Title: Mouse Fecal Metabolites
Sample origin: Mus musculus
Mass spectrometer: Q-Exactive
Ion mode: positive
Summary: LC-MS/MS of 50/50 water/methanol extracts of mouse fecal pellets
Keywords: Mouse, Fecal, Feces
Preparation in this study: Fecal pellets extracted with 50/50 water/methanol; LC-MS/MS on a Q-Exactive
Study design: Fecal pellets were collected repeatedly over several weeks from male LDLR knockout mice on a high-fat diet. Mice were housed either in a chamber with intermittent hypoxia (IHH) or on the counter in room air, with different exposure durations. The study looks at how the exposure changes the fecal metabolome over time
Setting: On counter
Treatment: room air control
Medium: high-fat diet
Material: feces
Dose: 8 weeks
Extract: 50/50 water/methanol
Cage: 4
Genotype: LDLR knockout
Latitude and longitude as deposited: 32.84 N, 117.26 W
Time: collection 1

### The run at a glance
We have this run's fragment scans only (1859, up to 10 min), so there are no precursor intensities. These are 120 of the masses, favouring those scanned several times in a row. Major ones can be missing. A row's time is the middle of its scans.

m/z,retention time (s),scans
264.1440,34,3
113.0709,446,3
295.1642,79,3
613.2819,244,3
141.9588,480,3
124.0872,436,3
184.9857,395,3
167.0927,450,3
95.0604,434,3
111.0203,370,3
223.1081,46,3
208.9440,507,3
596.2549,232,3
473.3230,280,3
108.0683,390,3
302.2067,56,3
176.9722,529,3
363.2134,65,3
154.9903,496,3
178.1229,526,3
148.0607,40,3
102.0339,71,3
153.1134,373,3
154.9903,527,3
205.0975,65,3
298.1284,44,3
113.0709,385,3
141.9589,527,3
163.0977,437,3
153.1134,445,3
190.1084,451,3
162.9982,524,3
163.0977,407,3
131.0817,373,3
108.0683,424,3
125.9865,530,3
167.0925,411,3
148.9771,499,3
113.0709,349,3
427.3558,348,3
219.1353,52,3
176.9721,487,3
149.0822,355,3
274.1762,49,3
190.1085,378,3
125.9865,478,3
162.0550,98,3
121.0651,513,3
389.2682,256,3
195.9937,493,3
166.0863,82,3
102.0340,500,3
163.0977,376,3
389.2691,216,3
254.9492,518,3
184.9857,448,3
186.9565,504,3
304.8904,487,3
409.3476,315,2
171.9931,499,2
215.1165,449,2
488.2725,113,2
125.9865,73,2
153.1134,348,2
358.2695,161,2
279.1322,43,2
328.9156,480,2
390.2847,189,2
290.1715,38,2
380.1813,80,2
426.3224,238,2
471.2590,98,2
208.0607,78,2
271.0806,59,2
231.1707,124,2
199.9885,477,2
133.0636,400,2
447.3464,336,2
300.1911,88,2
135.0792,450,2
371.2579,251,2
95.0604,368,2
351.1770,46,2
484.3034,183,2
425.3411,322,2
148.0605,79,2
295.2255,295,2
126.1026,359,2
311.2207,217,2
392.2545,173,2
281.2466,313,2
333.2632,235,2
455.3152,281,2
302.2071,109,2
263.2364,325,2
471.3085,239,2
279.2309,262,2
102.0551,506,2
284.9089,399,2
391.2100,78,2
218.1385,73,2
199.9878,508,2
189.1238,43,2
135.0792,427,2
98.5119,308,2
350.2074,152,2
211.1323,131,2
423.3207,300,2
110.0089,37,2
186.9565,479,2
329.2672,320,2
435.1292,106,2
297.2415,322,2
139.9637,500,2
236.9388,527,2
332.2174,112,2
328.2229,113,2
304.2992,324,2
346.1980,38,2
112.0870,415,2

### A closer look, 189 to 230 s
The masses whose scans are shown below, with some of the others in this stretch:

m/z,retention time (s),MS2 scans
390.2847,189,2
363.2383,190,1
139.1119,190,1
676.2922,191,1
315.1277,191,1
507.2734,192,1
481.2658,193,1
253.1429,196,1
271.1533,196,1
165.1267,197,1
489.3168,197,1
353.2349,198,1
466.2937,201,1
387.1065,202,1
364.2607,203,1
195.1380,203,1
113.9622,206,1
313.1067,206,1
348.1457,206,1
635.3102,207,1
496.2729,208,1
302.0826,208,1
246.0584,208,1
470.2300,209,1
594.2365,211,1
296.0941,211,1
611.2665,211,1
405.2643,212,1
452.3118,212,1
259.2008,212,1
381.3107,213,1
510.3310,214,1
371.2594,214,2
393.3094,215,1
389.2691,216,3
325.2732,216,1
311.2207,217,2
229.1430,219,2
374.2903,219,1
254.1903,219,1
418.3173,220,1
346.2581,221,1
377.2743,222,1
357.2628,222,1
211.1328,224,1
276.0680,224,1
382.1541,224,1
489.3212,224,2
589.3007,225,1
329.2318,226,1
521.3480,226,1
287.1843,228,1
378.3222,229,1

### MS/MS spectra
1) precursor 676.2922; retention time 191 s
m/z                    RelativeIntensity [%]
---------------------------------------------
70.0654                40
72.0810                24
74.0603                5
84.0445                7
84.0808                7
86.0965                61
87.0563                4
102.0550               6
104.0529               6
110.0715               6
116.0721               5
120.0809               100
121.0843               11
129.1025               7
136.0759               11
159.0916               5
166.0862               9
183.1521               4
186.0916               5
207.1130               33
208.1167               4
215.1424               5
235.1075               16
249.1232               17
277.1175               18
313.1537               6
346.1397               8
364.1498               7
Likely formula C35H41N5O9 ([M+H]+, ion C35H42N5O9+). (p = 0.95).
Fragment ions: 70.0654 C4H8N+ | 72.0810 C4H10N+ | 74.0603 C3H8NO+ | 84.0445 C4H6NO+ | 84.0808 C5H10N+ | 86.0965 C5H12N+ | 87.0563 C3H7N2O+ | 102.0550 C4H8NO2+ | 110.0715 C5H8N3+ | 120.0809 C8H10N+ | 129.1025 C6H13N2O+ | 136.0759 C8H10NO+ | 159.0916 C10H11N2+ | 166.0862 C9H12NO2+ | 186.0916 C12H12NO+ | 207.1130 C11H15N2O2+ | 215.1424 C15H19O+ | 235.1075 C12H15N2O3+ | 249.1232 C13H17N2O3+ | 277.1175 C14H17N2O4+ | 313.1537 C18H21N2O3+ | 346.1397 C17H20N3O5+ | 364.1498 C17H22N3O6+
Candidates for C35H41N5O9 [M+H]+, with the chance of each: NC(Cc1ccccc1)C(=O)NC(CCC(=O)O)C(=O)NC(CO)C(=O)NC(Cc1ccccc1)C(=O)NC(Cc1ccccc1)C(=O)O (in silico), p=0.19 | NC(CO)C(=O)NC(Cc1ccccc1)C(=O)NC(CCC(=O)O)C(=O)NC(Cc1ccccc1)C(=O)NC(Cc1ccccc1)C(=O)O (in silico), p=0.03 | none of these, p=0.78

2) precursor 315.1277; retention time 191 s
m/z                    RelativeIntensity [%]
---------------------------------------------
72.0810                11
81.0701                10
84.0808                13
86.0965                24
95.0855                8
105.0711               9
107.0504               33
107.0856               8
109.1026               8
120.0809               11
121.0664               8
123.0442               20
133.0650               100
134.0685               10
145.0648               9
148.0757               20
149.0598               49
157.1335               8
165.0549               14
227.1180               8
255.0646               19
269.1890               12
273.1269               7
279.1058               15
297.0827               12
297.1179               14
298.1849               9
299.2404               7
Neutral losses: H2O to 297.1179, 2 H2O to 279.1058. Low-mass fragments fit 120.0809 C8H10N+, 109.1026 C8H13+, 107.0856 C8H11+, 107.0504 C7H7O+, 105.0711 C8H9+, 95.0855 C7H11+, 86.0965 C5H12N+, 84.0808 C5H10N+, 81.0701 C6H9+, 72.0810 C4H10N+. Often a marker: 86.0965 (leucine or isoleucine immonium); isomers are possible.

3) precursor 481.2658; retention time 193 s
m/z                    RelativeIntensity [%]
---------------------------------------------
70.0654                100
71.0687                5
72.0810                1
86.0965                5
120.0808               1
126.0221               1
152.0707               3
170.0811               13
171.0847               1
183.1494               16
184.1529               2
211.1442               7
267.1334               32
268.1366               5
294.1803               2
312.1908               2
Low-mass fragments fit 86.0965 C5H12N+, 70.0654 C4H8N+. Often a marker: 70.0654 (proline immonium); isomers are possible.

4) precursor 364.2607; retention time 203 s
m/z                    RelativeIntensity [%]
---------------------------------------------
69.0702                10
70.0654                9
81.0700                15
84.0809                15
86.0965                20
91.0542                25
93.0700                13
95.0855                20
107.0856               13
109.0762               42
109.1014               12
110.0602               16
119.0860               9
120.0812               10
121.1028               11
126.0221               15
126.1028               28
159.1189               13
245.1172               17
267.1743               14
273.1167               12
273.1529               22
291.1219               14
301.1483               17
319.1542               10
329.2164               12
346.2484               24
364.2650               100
Tentative formulas, best first: C20H34N3O3+, score 0.47. Low-mass fragments fit 120.0812 C8H10N+, 119.0860 C9H11+, 109.1014 C8H13+, 109.0762 C6H9N2+, 107.0856 C8H11+, 95.0855 C7H11+, 93.0700 C7H9+, 91.0542 C7H7+, 86.0965 C5H12N+, 84.0809 C5H10N+, 81.0700 C6H9+, 70.0654 C4H8N+, 69.0702 C5H9+. Often a marker: 120.0812 (phenylalanine immonium), 91.0542 (benzyl or tropylium), 86.0965 (leucine or isoleucine immonium); isomers are possible.

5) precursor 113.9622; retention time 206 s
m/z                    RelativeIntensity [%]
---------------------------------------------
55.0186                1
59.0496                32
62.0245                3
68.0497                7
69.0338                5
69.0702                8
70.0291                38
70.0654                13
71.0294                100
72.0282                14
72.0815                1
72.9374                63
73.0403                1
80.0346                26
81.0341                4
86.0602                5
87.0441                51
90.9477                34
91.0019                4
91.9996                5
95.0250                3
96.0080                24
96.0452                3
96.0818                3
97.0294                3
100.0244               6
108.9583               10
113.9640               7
Unknown.

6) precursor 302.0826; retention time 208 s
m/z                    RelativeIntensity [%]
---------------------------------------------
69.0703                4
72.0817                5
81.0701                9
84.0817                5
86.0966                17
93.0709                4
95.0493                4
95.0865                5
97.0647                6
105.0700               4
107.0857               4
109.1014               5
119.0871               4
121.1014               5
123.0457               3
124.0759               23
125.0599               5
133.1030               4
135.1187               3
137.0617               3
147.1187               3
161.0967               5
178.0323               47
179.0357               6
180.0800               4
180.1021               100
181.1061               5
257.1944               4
Tentative formulas, best first: C16H16NO3S+, score 0.10. Low-mass fragments fit 95.0865 C7H11+, 86.0966 C5H12N+, 84.0817 C5H10N+, 81.0701 C6H9+, 72.0817 C4H10N+. Often a marker: 86.0966 (leucine or isoleucine immonium); isomers are possible.

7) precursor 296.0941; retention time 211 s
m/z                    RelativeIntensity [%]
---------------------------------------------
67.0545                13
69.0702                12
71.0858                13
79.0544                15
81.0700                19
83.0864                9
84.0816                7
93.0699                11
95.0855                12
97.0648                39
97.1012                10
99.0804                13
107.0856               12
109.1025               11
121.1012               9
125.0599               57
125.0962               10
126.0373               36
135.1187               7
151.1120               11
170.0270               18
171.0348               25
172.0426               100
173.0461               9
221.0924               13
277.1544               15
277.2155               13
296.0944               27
Tentative formulas, best first: C14H18NO4S+, score 0.43. Low-mass fragments fit 121.1012 C9H13+, 109.1025 C8H13+, 107.0856 C8H11+, 97.1012 C7H13+, 95.0855 C7H11+, 93.0699 C7H9+, 84.0816 C5H10N+, 83.0864 C6H11+, 81.0700 C6H9+, 79.0544 C6H7+, 71.0858 C5H11+, 69.0702 C5H9+, 67.0545 C5H7+.

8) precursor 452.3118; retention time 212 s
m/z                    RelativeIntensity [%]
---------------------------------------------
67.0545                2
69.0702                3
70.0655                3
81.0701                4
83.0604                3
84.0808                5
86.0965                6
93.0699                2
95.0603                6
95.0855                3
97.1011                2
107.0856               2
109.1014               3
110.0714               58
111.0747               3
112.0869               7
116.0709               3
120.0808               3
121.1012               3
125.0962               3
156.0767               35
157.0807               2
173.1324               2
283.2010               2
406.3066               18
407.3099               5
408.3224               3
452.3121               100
Likely formula C24H41N3O5 ([M+H]+, ion C24H42N3O5+). (p = 0.91). Likely class: Carboxylic acids and derivatives.
Fragment ions: 69.0702 C5H9+ | 70.0655 C4H8N+ | 81.0701 C6H9+ | 83.0604 C4H7N2+ | 84.0808 C5H10N+ | 86.0965 C5H12N+ | 93.0699 C7H9+ | 95.0603 C5H7N2+ | 95.0855 C7H11+ | 97.1011 C7H13+ | 109.1014 C8H13+ | 110.0714 C5H8N3+ | 112.0869 C5H10N3+ | 116.0709 C5H10NO2+ | 120.0808 C8H10N+ | 121.1012 C9H13+ | 125.0962 C8H13O+ | 156.0767 C6H10N3O2+ | 406.3066 C23H40N3O3+ (CH2O2 lost) | 408.3224 C23H42N3O3+ (CO2 lost) | 452.3121 C24H42N3O5+ (precursor)
Candidates for C24H41N3O5 [M+H]+, with the chance of each: O=C(O)CCCCCCCCCCCCCCCCC(=O)NC(Cc1cnc[nH]1)C(=O)O (in silico), p=0.12 | O=C(CCCCCCCC1OC1CCCCCCCCO)NC(Cc1cnc[nH]1)C(=O)O (in silico), p=0.04 | none of these, p=0.84

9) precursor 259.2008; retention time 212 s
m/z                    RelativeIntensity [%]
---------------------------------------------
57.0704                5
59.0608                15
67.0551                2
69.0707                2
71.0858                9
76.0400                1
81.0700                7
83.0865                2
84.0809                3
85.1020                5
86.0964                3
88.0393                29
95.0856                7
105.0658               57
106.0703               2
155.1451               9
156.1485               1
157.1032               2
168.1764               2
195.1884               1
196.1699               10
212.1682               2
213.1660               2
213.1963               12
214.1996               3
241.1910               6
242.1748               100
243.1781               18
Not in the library, but it fragments like Asn-C10:0 (CCCCCCCCCC(=O)NC(CC(N)=O)C(=O)O) offset by -27.9949 = -CO. That gives C13H26N2O3 ([M+H]+). Treat the relationship as a lead only.
Fragment ions: 57.0704 C4H9+ | 59.0608 C2H7N2+ | 67.0551 C5H7+ | 69.0707 C5H9+ | 71.0858 C5H11+ | 81.0700 C6H9+ | 83.0865 C6H11+ | 85.1020 C6H13+ | 88.0393 C3H6NO2+ | 95.0856 C7H11+ | 105.0658 C3H9N2O2+ | 242.1748 C13H24NO3+ (NH3 lost)

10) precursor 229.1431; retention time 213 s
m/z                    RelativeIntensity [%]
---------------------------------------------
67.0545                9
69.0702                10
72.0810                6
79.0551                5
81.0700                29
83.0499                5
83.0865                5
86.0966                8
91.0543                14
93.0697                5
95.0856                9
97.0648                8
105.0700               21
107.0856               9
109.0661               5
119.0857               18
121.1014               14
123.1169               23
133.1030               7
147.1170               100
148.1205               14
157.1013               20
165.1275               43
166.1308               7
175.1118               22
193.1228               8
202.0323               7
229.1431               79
Ion formula C12H21O4+; adduct and structure open. (p = 1.00).
Fragment ions: 67.0545 C5H7+ | 69.0702 C5H9+ | 79.0551 C6H7+ | 81.0700 C6H9+ | 83.0499 C5H7O+ | 83.0865 C6H11+ | 91.0543 C7H7+ | 93.0697 C7H9+ | 95.0856 C7H11+ | 97.0648 C6H9O+ | 105.0700 C8H9+ | 107.0856 C8H11+ | 109.0661 C7H9O+ | 119.0857 C9H11+ | 121.1014 C9H13+ | 123.1169 C9H15+ | 147.1170 C11H15+ | 157.1013 C12H13+ | 165.1275 C11H17O+ (CH2O2 + H2O lost) | 175.1118 C12H15O+ (3 H2O lost) | 193.1228 C12H17O2+ (2 H2O lost) | 229.1431 C12H21O4+ (precursor)

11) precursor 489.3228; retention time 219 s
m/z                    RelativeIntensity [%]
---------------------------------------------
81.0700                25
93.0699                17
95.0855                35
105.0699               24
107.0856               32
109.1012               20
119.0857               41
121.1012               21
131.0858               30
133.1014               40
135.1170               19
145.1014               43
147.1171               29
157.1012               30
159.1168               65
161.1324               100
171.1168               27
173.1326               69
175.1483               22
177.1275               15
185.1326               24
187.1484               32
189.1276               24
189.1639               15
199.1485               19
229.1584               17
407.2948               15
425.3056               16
Level 3: related to the [M+H-H2O]+ ion of Arjungenin, CC1(C)CCC2(C(=O)O)CCC3(C)C(=CCC4C5(C)CC(O)C(O)C(C)(CO)C5CCC43C)C2C1O, with +O -CH2 (+1.9793 Da). Ion formula C29H45O6+. The link is tentative.
Fragment ions: 93.0699 C7H9+ | 95.0855 C7H11+ | 105.0699 C8H9+ | 109.1012 C8H13+ | 119.0857 C9H11+ | 121.1012 C9H13+ | 131.0858 C10H11+ | 133.1014 C10H13+ | 135.1170 C10H15+ | 145.1014 C11H13+ | 147.1171 C11H15+ | 157.1012 C12H13+ | 159.1168 C12H15+ | 161.1324 C12H17+ | 171.1168 C13H15+ | 173.1326 C13H17+ | 175.1483 C13H19+ | 177.1275 C12H17O+ | 185.1326 C14H17+ | 187.1484 C14H19+ | 189.1276 C13H17O+ | 189.1639 C14H21+ | 199.1485 C15H19+ | 229.1584 C16H21O+ | 407.2948 C28H39O2+

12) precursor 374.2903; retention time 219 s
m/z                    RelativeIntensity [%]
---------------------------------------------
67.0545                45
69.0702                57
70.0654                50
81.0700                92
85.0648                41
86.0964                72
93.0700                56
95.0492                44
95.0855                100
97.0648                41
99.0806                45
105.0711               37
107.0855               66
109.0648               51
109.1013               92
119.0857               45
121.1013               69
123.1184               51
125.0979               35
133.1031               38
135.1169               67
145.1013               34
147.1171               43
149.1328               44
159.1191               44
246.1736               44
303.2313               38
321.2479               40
Ion formula C20H40NO5+; adduct and structure open. (p = 0.98).
Fragment ions: 67.0545 C5H7+ | 69.0702 C5H9+ | 81.0700 C6H9+ | 85.0648 C5H9O+ | 93.0700 C7H9+ | 95.0492 C6H7O+ | 95.0855 C7H11+ | 97.0648 C6H9O+ | 99.0806 C6H11O+ | 105.0711 C8H9+ | 107.0855 C8H11+ | 109.0648 C7H9O+ | 109.1013 C8H13+ | 119.0857 C9H11+ | 121.1013 C9H13+ | 135.1169 C10H15+ | 145.1013 C11H13+ | 147.1171 C11H15+ | 149.1328 C11H17+ | 303.2313 C20H31O2+

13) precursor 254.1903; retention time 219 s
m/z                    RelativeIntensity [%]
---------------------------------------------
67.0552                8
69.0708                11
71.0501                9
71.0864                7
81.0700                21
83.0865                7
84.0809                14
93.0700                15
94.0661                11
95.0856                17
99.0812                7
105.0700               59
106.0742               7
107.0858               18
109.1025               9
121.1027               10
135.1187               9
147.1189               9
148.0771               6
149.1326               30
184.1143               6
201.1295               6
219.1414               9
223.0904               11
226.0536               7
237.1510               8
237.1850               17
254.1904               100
Tentative formulas, best first: C18H24N+, score 0.57. Assuming C18H24N+: fragment formulas: 149.1326 C11H17+, 109.1025 C8H13+, 107.0858 C8H11+, 105.0700 C8H9+, 95.0856 C7H11+, 94.0661 C6H8N+, 93.0700 C7H9+, 84.0809 C5H10N+, 83.0865 C6H11+, 81.0700 C6H9+, 71.0864 C5H11+, 69.0708 C5H9+, 67.0552 C5H7+.

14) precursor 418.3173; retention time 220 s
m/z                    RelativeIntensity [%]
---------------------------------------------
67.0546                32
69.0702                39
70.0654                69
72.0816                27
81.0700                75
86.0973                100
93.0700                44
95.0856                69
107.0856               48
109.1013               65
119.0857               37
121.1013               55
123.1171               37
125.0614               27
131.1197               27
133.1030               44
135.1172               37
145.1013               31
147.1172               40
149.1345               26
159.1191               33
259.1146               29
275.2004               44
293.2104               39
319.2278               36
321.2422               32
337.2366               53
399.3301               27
Tentative formulas, best first: C22H44NO6+, score 0.20. Low-mass fragments fit 147.1172 C11H15+, 145.1013 C11H13+, 135.1172 C10H15+, 123.1171 C9H15+, 121.1013 C9H13+, 119.0857 C9H11+, 109.1013 C8H13+, 107.0856 C8H11+, 95.0856 C7H11+, 93.0700 C7H9+, 86.0973 C5H12N+, 81.0700 C6H9+, 72.0816 C4H10N+, 70.0654 C4H8N+, 69.0702 C5H9+, 67.0546 C5H7+. Often a marker: 86.0973 (leucine or isoleucine immonium), 70.0654 (proline immonium); isomers are possible.

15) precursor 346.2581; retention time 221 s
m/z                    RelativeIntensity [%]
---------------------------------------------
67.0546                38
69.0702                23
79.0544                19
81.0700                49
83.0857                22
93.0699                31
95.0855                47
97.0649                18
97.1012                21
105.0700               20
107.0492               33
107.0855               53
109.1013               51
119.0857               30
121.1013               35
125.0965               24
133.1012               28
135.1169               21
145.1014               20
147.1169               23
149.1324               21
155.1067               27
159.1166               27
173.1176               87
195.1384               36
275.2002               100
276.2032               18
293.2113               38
Likely formula C18H32O5 ([M+NH4]+, ion C18H36NO5+). (p = 0.98).
Fragment ions: 67.0546 C5H7+ | 69.0702 C5H9+ | 79.0544 C6H7+ | 81.0700 C6H9+ | 83.0857 C6H11+ | 93.0699 C7H9+ | 95.0855 C7H11+ | 97.0649 C6H9O+ | 97.1012 C7H13+ | 105.0700 C8H9+ | 107.0492 C7H7O+ | 107.0855 C8H11+ | 109.1013 C8H13+ | 119.0857 C9H11+ | 121.1013 C9H13+ | 125.0965 C8H13O+ | 133.1012 C10H13+ | 135.1169 C10H15+ | 145.1014 C11H13+ | 147.1169 C11H15+ | 149.1324 C11H17+ | 155.1067 C9H15O2+ | 159.1166 C12H15+ | 173.1176 C9H17O3+ | 275.2002 C18H27O2+ | 293.2113 C18H29O3+ (2 H2O + NH3 lost)

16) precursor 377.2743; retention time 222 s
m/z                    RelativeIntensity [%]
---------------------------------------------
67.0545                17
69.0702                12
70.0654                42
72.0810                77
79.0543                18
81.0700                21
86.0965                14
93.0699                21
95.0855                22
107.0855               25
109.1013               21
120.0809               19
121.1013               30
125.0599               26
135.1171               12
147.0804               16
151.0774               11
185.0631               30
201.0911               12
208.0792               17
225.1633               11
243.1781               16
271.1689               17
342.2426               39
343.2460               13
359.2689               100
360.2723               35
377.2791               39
Low-mass fragments fit 135.1171 C10H15+, 121.1013 C9H13+, 120.0809 C8H10N+, 109.1013 C8H13+, 107.0855 C8H11+, 95.0855 C7H11+, 93.0699 C7H9+, 86.0965 C5H12N+, 81.0700 C6H9+, 79.0543 C6H7+, 72.0810 C4H10N+, 70.0654 C4H8N+, 69.0702 C5H9+, 67.0545 C5H7+. Often a marker: 120.0809 (phenylalanine immonium), 70.0654 (proline immonium); isomers are possible.

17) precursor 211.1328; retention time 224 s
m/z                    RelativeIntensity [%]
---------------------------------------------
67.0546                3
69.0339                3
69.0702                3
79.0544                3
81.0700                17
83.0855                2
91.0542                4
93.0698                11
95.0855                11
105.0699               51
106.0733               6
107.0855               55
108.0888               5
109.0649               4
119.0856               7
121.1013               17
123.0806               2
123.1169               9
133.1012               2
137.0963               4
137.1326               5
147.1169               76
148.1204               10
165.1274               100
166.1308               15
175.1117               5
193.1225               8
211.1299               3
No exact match. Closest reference: Sebacic acid, O=C(O)CCCCCCCCC(=O)O ([M+H-H2O]+ 185.1172), shifted by +26.0157 (+C2H2). Ion formula C12H19O3+. The link is tentative.
Fragment ions: 67.0546 C5H7+ | 69.0702 C5H9+ | 79.0544 C6H7+ | 81.0700 C6H9+ | 93.0698 C7H9+ | 95.0855 C7H11+ | 105.0699 C8H9+ | 107.0855 C8H11+ | 109.0649 C7H9O+ | 119.0856 C9H11+ (C3H8O3 lost) | 121.1013 C9H13+ (C3H6O3 lost) | 123.0806 C8H11O+ (C4H8O2 lost) | 123.1169 C9H15+ (C3H4O3 lost) | 133.1012 C10H13+ (C2H6O3 lost) | 137.1326 C10H17+ (C2H2O3 lost) | 147.1169 C11H15+ (CH2O2 + H2O lost) | 165.1274 C11H17O+ (CH2O2 lost) | 175.1117 C12H15O+ (2 H2O lost) | 193.1225 C12H17O2+ (H2O lost)

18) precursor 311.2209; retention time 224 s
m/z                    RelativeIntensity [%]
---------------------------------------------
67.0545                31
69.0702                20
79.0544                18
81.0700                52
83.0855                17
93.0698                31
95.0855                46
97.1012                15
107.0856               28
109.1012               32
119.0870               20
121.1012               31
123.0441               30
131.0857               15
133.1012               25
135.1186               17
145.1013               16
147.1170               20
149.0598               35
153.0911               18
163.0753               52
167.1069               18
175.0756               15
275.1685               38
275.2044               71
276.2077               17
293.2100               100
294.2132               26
Ion formula C18H31O4+; adduct and structure open. (p = 1.00).
Fragment ions: 67.0545 C5H7+ | 69.0702 C5H9+ | 79.0544 C6H7+ | 81.0700 C6H9+ | 83.0855 C6H11+ | 93.0698 C7H9+ | 95.0855 C7H11+ | 97.1012 C7H13+ | 107.0856 C8H11+ | 109.1012 C8H13+ | 119.0870 C9H11+ | 121.1012 C9H13+ | 123.0441 C7H7O2+ | 131.0857 C10H11+ | 133.1012 C10H13+ | 145.1013 C11H13+ | 147.1170 C11H15+ | 149.0598 C9H9O2+ | 153.0911 C9H13O2+ | 163.0753 C10H11O2+ | 167.1069 C10H15O2+ | 293.2100 C18H29O3+ (H2O lost)

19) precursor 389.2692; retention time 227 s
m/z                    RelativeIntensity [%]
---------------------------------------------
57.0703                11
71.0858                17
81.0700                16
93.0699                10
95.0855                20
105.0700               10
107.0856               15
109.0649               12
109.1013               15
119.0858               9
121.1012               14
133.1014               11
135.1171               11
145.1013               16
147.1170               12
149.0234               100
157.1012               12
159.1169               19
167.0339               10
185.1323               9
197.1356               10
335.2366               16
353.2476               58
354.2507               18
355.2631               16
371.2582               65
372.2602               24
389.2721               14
Ion formula C24H37O4+; adduct and structure open. (p = 1.00).
Fragment ions: 57.0703 C4H9+ | 71.0858 C5H11+ | 81.0700 C6H9+ | 93.0699 C7H9+ | 95.0855 C7H11+ | 105.0700 C8H9+ | 107.0856 C8H11+ | 109.0649 C7H9O+ | 109.1013 C8H13+ | 119.0858 C9H11+ | 121.1012 C9H13+ | 133.1014 C10H13+ | 135.1171 C10H15+ | 145.1013 C11H13+ | 147.1170 C11H15+ | 149.0234 C8H5O3+ | 157.1012 C12H13+ | 159.1169 C12H15+ | 167.0339 C8H7O4+ | 185.1323 C14H17+ | 335.2366 C24H31O+ (3 H2O lost) | 353.2476 C24H33O2+ (2 H2O lost) | 371.2582 C24H35O3+ (H2O lost) | 389.2721 C24H37O4+ (precursor)

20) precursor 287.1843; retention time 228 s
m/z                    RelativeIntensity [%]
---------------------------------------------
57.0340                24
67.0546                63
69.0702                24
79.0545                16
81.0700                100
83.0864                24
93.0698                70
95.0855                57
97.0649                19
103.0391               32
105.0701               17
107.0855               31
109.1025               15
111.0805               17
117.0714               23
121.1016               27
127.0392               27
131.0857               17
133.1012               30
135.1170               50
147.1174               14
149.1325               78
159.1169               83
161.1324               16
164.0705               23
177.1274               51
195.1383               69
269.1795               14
Ion formula C15H27O5+; adduct and structure open. (p = 0.97).
Fragment ions: 57.0340 C3H5O+ | 67.0546 C5H7+ | 69.0702 C5H9+ | 79.0545 C6H7+ | 81.0700 C6H9+ | 83.0864 C6H11+ | 93.0698 C7H9+ | 95.0855 C7H11+ | 97.0649 C6H9O+ | 103.0391 C4H7O3+ | 105.0701 C8H9+ | 107.0855 C8H11+ | 109.1025 C8H13+ | 111.0805 C7H11O+ | 121.1016 C9H13+ | 127.0392 C6H7O3+ | 131.0857 C10H11+ | 133.1012 C10H13+ | 135.1170 C10H15+ | 147.1174 C11H15+ | 149.1325 C11H17+ | 159.1169 C12H15+ | 161.1324 C12H17+ | 177.1274 C12H17O+ | 195.1383 C12H19O2+ (C3H8O3 lost)

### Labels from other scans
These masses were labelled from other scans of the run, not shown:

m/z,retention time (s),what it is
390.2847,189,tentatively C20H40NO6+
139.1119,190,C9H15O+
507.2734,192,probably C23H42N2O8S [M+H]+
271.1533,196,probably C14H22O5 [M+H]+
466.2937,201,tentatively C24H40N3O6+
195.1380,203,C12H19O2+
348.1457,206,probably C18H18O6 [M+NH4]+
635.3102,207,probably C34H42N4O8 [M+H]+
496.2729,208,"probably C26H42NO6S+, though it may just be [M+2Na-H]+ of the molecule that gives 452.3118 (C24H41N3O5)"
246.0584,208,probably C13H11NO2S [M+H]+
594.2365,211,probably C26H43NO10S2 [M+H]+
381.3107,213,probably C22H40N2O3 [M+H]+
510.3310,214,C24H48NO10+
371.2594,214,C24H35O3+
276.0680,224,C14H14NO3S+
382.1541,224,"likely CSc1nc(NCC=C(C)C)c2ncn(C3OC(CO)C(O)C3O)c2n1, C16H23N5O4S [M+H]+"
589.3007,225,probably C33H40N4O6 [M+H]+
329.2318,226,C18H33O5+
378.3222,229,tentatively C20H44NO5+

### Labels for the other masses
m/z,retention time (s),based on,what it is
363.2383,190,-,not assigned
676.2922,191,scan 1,probably C35H41N5O9 [M+H]+
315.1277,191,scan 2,not assigned
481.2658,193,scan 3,not assigned
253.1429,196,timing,probably [M+H-H2O]+ of the molecule that gives 271.1533 (C14H22O5)
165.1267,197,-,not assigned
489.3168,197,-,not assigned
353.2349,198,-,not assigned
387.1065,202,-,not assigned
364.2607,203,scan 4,not assigned
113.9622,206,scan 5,not assigned
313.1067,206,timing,probably [M+H-H2O]+ of the molecule that gives 348.1457 (C18H18O6)
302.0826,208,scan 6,not assigned
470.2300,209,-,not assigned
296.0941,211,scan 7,not assigned
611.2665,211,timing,probably [M+NH4]+ of the molecule that gives 594.2365 (C26H43NO10S2)
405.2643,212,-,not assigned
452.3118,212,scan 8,probably C24H41N3O5 [M+H]+
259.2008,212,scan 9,probably C13H26N2O3 [M+H]+
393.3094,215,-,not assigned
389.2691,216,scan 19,C24H37O4+
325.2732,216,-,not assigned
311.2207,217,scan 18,C18H31O4+
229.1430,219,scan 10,C12H21O4+
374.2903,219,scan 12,C20H40NO5+
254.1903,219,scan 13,not assigned
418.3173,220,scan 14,not assigned
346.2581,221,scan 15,probably C18H32O5 [M+NH4]+
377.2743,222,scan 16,not assigned
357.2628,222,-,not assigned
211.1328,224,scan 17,C12H19O3+
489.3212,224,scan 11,C29H45O6+
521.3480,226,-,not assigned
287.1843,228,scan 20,C15H27O5+

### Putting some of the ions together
- At 196 s, 2 masses probably come from one molecule, C14H22O5: 271.1533 [M+H]+ and 253.1429 [M+H-H2O]+.
- At 206 s, 2 masses probably come from one molecule, C18H18O6: 348.1457 [M+NH4]+ and 313.1067 [M+H-H2O]+.
- At 211 s, 2 masses probably come from one molecule, C26H43NO10S2: 594.2365 [M+H]+ and 611.2665 [M+NH4]+.